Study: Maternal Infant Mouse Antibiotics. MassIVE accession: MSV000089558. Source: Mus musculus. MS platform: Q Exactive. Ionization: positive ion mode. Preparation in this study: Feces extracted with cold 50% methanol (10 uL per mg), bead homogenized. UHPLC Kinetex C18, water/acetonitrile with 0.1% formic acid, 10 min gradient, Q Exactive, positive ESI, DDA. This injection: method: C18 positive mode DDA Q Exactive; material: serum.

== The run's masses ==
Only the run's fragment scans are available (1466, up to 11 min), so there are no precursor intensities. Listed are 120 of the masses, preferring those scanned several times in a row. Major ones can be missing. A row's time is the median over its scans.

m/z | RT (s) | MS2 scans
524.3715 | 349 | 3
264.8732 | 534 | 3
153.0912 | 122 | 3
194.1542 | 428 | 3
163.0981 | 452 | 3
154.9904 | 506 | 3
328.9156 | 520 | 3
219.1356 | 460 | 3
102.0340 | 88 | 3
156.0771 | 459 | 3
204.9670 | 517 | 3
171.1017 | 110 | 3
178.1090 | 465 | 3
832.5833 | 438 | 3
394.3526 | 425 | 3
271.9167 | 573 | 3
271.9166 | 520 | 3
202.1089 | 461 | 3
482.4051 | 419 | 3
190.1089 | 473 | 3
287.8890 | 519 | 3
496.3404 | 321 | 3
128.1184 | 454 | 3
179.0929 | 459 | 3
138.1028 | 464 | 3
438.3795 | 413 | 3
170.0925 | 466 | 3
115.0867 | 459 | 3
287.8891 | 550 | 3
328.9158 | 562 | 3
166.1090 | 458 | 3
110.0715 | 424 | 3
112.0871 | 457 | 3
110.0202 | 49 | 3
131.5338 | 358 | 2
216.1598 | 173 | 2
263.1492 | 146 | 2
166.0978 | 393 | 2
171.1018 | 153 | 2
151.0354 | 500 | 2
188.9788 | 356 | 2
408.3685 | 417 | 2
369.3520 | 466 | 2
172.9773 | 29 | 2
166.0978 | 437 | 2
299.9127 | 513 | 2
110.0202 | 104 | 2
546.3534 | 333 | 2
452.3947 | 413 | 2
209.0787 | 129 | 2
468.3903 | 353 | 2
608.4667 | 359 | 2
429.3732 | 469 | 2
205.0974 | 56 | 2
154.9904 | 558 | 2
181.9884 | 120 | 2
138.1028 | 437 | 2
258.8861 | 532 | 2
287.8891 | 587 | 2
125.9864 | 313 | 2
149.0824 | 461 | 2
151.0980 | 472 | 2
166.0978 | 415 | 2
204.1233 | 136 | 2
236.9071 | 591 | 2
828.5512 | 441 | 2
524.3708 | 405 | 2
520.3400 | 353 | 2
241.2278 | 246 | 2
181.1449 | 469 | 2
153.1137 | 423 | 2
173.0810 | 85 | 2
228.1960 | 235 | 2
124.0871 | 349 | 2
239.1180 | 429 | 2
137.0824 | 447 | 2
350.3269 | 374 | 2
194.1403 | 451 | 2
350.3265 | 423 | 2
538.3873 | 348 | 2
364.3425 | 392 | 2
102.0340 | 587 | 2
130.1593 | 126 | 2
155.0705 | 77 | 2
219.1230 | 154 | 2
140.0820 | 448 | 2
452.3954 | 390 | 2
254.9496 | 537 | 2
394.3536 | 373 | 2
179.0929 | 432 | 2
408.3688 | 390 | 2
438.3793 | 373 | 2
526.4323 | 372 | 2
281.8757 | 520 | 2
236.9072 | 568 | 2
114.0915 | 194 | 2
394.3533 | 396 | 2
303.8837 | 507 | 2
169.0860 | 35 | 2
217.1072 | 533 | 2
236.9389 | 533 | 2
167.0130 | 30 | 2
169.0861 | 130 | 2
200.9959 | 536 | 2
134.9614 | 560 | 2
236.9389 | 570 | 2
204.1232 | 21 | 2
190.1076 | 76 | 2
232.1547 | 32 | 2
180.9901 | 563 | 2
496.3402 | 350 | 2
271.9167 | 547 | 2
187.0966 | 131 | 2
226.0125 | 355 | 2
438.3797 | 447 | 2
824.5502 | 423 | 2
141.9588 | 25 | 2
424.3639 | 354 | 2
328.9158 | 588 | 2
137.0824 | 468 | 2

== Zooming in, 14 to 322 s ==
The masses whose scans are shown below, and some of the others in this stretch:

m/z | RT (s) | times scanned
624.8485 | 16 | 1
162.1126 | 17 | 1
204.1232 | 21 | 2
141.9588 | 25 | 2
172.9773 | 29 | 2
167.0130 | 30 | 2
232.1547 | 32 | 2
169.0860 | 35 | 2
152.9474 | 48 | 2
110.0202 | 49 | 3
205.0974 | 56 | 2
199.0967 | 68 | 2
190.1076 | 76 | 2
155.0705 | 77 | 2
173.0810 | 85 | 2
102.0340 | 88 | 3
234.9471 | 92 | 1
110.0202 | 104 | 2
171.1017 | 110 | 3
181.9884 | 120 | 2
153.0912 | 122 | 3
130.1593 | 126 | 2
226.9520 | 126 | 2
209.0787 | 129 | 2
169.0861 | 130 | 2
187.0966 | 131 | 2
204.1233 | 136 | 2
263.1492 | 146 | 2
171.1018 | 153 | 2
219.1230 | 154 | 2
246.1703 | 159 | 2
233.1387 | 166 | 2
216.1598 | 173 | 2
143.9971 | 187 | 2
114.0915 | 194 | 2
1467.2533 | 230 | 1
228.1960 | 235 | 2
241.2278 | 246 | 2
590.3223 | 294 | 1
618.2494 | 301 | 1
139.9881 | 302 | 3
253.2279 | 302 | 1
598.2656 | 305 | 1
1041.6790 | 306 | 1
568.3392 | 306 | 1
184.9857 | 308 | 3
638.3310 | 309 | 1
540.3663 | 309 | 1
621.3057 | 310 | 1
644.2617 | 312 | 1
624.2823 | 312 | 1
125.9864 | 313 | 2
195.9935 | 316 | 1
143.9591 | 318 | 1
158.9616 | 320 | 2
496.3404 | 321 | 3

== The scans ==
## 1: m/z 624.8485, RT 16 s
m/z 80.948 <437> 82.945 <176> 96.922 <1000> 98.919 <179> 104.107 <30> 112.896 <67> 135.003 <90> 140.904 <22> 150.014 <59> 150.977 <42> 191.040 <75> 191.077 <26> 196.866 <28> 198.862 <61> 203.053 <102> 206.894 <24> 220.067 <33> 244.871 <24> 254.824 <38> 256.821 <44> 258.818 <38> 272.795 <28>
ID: Likely inorganic or metal-containing ion.

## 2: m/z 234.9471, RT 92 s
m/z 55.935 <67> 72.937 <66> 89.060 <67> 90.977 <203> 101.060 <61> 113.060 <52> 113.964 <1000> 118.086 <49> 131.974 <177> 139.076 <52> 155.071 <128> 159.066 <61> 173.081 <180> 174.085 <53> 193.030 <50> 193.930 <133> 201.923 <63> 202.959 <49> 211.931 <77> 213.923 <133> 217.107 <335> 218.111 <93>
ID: Likely inorganic or metal-containing ion. This scan alone may not settle the call.

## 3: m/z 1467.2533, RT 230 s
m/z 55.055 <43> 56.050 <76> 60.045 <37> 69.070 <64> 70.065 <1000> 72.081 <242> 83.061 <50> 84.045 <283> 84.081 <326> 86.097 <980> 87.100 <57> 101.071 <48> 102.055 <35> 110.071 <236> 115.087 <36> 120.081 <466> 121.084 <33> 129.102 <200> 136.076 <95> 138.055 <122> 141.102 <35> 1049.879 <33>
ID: Low-mass fragments fit 138.055 C7H8NO2+, 136.076 C8H10NO+, 129.102 C6H13N2O+, 120.081 C8H10N+, 110.071 C5H8N3+, 86.097 C5H12N+, 84.081 C5H10N+, 84.045 C4H6NO+, 72.081 C4H10N+, 70.065 C4H8N+, 69.070 C5H9+, 56.050 C3H6N+. No formula scored well. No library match.

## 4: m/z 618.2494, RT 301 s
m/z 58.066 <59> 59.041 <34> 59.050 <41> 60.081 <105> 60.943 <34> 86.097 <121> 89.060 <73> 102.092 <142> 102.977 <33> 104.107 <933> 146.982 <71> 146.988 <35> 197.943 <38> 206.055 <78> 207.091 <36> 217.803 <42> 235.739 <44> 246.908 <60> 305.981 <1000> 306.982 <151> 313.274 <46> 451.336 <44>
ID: Low-mass fragments fit 104.107 C5H14NO+, 102.092 C5H12NO+, 89.060 C4H9O2+, 86.097 C5H12N+, 60.081 C3H10N+, 58.066 C3H8N+. No formula scored well. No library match.

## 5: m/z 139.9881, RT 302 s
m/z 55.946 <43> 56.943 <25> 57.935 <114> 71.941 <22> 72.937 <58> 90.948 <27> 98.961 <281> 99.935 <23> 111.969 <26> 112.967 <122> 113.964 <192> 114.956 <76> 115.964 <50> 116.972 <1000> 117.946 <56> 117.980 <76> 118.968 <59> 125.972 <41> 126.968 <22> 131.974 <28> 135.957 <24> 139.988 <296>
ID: Likely inorganic or metal-containing ion.

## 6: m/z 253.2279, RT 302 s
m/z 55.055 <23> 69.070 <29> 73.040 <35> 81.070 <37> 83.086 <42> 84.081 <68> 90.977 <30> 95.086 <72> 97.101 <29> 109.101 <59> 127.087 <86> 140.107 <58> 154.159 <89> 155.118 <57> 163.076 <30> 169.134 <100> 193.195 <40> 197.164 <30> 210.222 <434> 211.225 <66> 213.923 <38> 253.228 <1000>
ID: Best ion formula, uncertain: C15H29N2O+.
Assigned peaks:
55.055 = C4H7+
69.070 = C5H9+
73.040 = C2H5N2O+
81.070 = C6H9+
83.086 = C6H11+
84.081 = C5H10N+
95.086 = C7H11+
97.101 = C7H13+
109.101 = C8H13+
127.087 = C6H11N2O+
140.107 = C8H14NO+
154.159 = C10H20N+ (loss of C5H9NO)
155.118 = C8H15N2O+ (loss of C7H14)
169.134 = C9H17N2O+ (loss of C6H12)
193.195 = C14H25+ (loss of CH4N2O)
197.164 = C11H21N2O+ (loss of C4H8)
210.222 = C14H28N+ (loss of HNCO)
253.228 = C15H29N2O+ precursor

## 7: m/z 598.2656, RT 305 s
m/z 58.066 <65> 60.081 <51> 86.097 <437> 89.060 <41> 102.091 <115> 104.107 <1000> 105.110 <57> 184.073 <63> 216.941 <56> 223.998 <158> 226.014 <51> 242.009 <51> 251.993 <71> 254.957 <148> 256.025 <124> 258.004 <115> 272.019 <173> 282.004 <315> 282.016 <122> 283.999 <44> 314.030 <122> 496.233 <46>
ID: Formula candidates: C32H40NO10+, score 0.87. The first would be C32H39NO10 as [M+H]+. If C32H40NO10+: assigned product ions: 496.233 C28H34NO7+, 314.030 C15H8NO7+, 104.107 C5H14NO+, 102.091 C5H12NO+, 89.060 C4H9O2+, 86.097 C5H12N+, 60.081 C3H10N+, 58.066 C3H8N+. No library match.

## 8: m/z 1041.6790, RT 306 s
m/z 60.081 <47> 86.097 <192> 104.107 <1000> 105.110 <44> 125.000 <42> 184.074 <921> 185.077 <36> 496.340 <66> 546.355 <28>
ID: Best ion formula, uncertain: C52H101N2O14P2+. The selected precursor is its M+2 isotope peak.

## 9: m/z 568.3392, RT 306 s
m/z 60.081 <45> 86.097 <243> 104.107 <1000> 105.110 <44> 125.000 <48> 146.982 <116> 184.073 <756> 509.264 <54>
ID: A weak lead: LPC 22:6, C30H50NO7P, [M+H]+.
Assigned peaks:
60.081 = C3H10N+
86.097 = C5H12N+
104.107 = C5H14NO+
125.000 = C2H6O4P+
184.073 = C5H15NO4P+

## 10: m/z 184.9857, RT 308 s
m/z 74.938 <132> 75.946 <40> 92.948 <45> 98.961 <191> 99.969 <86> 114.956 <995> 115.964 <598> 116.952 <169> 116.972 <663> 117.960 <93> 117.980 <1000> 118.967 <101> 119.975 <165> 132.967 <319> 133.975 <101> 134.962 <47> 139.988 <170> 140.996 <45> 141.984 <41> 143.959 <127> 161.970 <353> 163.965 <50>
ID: Likely inorganic or metal-containing ion.

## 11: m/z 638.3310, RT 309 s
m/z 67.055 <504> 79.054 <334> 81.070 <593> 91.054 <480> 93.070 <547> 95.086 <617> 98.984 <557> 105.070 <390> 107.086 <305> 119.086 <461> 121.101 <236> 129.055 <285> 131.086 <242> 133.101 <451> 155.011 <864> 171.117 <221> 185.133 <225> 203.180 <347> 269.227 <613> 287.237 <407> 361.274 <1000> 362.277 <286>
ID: A weak lead: LPI 20:4, C29H49O12P, [M+NH4]+.
Assigned peaks:
67.055 = C5H7+
79.054 = C6H7+
81.070 = C6H9+
91.054 = C7H7+
93.070 = C7H9+
95.086 = C7H11+
98.984 = H4O4P+
105.070 = C8H9+
107.086 = C8H11+
119.086 = C9H11+
121.101 = C9H13+
129.055 = C6H9O3+
131.086 = C10H11+
133.101 = C10H13+
155.011 = C3H8O5P+
171.117 = C13H15+
185.133 = C14H17+
203.180 = C15H23+
269.227 = C20H29+
287.237 = C20H31O+
361.274 = C23H37O3+

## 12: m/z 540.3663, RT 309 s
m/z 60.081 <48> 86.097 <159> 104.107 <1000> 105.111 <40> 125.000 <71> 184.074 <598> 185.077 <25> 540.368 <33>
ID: Likely formula C26H54NO8P ([M+H]+, ion C26H55NO8P+).
Assigned peaks:
60.081 = C3H10N+
86.097 = C5H12N+
104.107 = C5H14NO+
125.000 = C2H6O4P+
184.074 = C5H15NO4P+
540.368 = C26H55NO8P+ precursor

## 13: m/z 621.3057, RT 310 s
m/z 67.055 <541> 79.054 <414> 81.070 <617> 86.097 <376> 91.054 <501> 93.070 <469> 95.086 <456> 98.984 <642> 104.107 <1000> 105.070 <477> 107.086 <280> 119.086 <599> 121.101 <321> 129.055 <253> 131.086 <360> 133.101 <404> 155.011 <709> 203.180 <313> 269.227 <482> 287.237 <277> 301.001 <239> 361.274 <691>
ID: Appears at about the same time as scan 11, and the two masses fit one molecule, C29H49O12P, as [M+NH4]+ there and [M+H]+ here. Going by this scan only: Low-mass fragments fit 133.101 C10H13+, 131.086 C10H11+, 129.055 C6H9O3+, 121.101 C9H13+, 119.086 C9H11+, 107.086 C8H11+, 105.070 C8H9+, 104.107 C5H14NO+, 95.086 C7H11+, 93.070 C7H9+, 91.054 C7H7+, 86.097 C5H12N+, 81.070 C6H9+, 79.054 C6H7+, 67.055 C5H7+. No formula scored well. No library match.

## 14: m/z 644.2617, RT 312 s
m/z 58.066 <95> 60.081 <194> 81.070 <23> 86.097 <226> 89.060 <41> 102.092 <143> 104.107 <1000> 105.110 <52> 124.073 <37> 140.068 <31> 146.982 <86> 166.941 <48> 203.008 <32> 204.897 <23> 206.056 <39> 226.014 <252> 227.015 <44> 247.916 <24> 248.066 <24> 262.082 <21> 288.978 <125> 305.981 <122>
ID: Low-mass fragments fit 104.107 C5H14NO+, 102.092 C5H12NO+, 86.097 C5H12N+, 60.081 C3H10N+. No formula scored well. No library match.

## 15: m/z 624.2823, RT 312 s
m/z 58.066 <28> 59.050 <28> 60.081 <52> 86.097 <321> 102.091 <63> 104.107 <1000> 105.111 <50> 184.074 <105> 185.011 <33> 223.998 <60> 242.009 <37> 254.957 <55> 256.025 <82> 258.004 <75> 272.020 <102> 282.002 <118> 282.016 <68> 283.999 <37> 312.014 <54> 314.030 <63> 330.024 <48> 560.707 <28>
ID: Low-mass fragments fit 104.107 C5H14NO+, 102.091 C5H12NO+, 86.097 C5H12N+, 60.081 C3H10N+. No formula scored well. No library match.

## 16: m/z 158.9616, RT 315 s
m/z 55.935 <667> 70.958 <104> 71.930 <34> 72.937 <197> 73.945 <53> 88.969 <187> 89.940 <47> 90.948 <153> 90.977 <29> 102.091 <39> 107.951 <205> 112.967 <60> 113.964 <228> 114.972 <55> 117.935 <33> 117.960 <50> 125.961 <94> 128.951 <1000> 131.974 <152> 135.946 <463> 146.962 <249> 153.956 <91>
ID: Likely salt cluster ion.

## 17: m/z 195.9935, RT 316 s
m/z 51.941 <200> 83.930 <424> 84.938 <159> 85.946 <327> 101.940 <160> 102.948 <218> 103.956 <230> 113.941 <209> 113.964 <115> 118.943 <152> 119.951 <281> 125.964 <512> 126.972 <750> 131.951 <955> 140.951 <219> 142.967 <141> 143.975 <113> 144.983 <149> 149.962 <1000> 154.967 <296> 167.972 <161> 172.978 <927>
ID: Likely inorganic or metal-containing ion.

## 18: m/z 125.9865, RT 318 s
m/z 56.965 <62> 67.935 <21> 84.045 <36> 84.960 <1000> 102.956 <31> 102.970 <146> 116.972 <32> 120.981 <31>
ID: Likely calcium adduct ion: CaC3H4NO2+.

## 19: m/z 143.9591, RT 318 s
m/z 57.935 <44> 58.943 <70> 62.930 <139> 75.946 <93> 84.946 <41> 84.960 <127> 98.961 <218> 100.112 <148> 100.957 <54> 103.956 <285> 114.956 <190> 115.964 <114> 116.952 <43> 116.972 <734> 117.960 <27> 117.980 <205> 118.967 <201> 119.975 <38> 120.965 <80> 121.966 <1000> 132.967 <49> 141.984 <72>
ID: Likely inorganic or metal-containing ion.

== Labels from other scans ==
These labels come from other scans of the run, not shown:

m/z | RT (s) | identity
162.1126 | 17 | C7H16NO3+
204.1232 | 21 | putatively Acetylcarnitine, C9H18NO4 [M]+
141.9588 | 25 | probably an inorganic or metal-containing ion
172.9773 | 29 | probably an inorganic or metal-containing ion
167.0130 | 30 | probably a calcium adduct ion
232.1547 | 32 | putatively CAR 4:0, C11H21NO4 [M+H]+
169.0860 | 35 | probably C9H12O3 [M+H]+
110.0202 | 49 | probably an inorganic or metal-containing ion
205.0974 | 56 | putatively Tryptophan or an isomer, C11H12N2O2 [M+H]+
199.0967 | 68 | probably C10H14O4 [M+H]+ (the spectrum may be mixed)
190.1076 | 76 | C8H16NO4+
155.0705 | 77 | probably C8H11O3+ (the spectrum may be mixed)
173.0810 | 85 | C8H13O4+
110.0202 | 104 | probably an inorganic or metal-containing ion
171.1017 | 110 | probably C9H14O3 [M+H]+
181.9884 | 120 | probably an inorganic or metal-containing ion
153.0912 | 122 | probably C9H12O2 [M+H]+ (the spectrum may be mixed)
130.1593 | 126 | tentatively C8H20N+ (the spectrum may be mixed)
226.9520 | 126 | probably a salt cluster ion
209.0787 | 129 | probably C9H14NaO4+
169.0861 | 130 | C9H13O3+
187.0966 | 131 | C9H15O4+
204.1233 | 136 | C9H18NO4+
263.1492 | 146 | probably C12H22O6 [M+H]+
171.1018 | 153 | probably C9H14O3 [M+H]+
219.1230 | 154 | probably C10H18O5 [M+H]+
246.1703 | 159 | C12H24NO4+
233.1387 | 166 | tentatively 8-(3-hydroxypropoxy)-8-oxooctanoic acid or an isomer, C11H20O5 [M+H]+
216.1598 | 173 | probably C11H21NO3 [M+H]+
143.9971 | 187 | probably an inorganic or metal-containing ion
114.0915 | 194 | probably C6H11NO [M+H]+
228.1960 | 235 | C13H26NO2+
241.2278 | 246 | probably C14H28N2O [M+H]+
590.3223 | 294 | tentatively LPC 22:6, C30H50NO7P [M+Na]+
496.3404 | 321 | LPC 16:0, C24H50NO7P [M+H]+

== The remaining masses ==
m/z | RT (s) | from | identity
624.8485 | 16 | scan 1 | probably an inorganic or metal-containing ion
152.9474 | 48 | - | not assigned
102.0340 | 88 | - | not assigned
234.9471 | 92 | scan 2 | probably an inorganic or metal-containing ion
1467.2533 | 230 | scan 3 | not assigned
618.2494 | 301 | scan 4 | not assigned
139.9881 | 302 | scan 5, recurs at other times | probably an inorganic or metal-containing ion (perhaps background, or a peak's tail)
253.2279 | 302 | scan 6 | tentatively C15H29N2O+
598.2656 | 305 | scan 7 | not assigned
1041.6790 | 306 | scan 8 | perhaps an isotope peak of C52H101N2O14P2+
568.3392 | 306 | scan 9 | tentatively LPC 22:6, C30H50NO7P [M+H]+
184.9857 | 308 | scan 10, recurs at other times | probably an inorganic or metal-containing ion (perhaps background, or a peak's tail)
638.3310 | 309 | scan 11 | tentatively LPI 20:4, C29H49O12P [M+NH4]+
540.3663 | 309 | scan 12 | probably C26H54NO8P [M+H]+
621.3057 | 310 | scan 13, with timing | probably [M+H]+ of the molecule that gives 638.3310 (tentatively LPI 20:4)
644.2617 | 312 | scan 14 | not assigned
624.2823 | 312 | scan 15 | not assigned
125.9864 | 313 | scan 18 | probably a calcium adduct ion
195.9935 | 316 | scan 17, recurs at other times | probably an inorganic or metal-containing ion (perhaps background, or a peak's tail)
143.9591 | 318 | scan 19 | probably an inorganic or metal-containing ion
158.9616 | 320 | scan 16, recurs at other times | probably a salt cluster ion (perhaps background, or a peak's tail)

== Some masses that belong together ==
- At 309 s, 2 masses probably come from one molecule, tentatively LPI 20:4 (C29H49O12P): 638.3310 [M+NH4]+ and 621.3057 [M+H]+.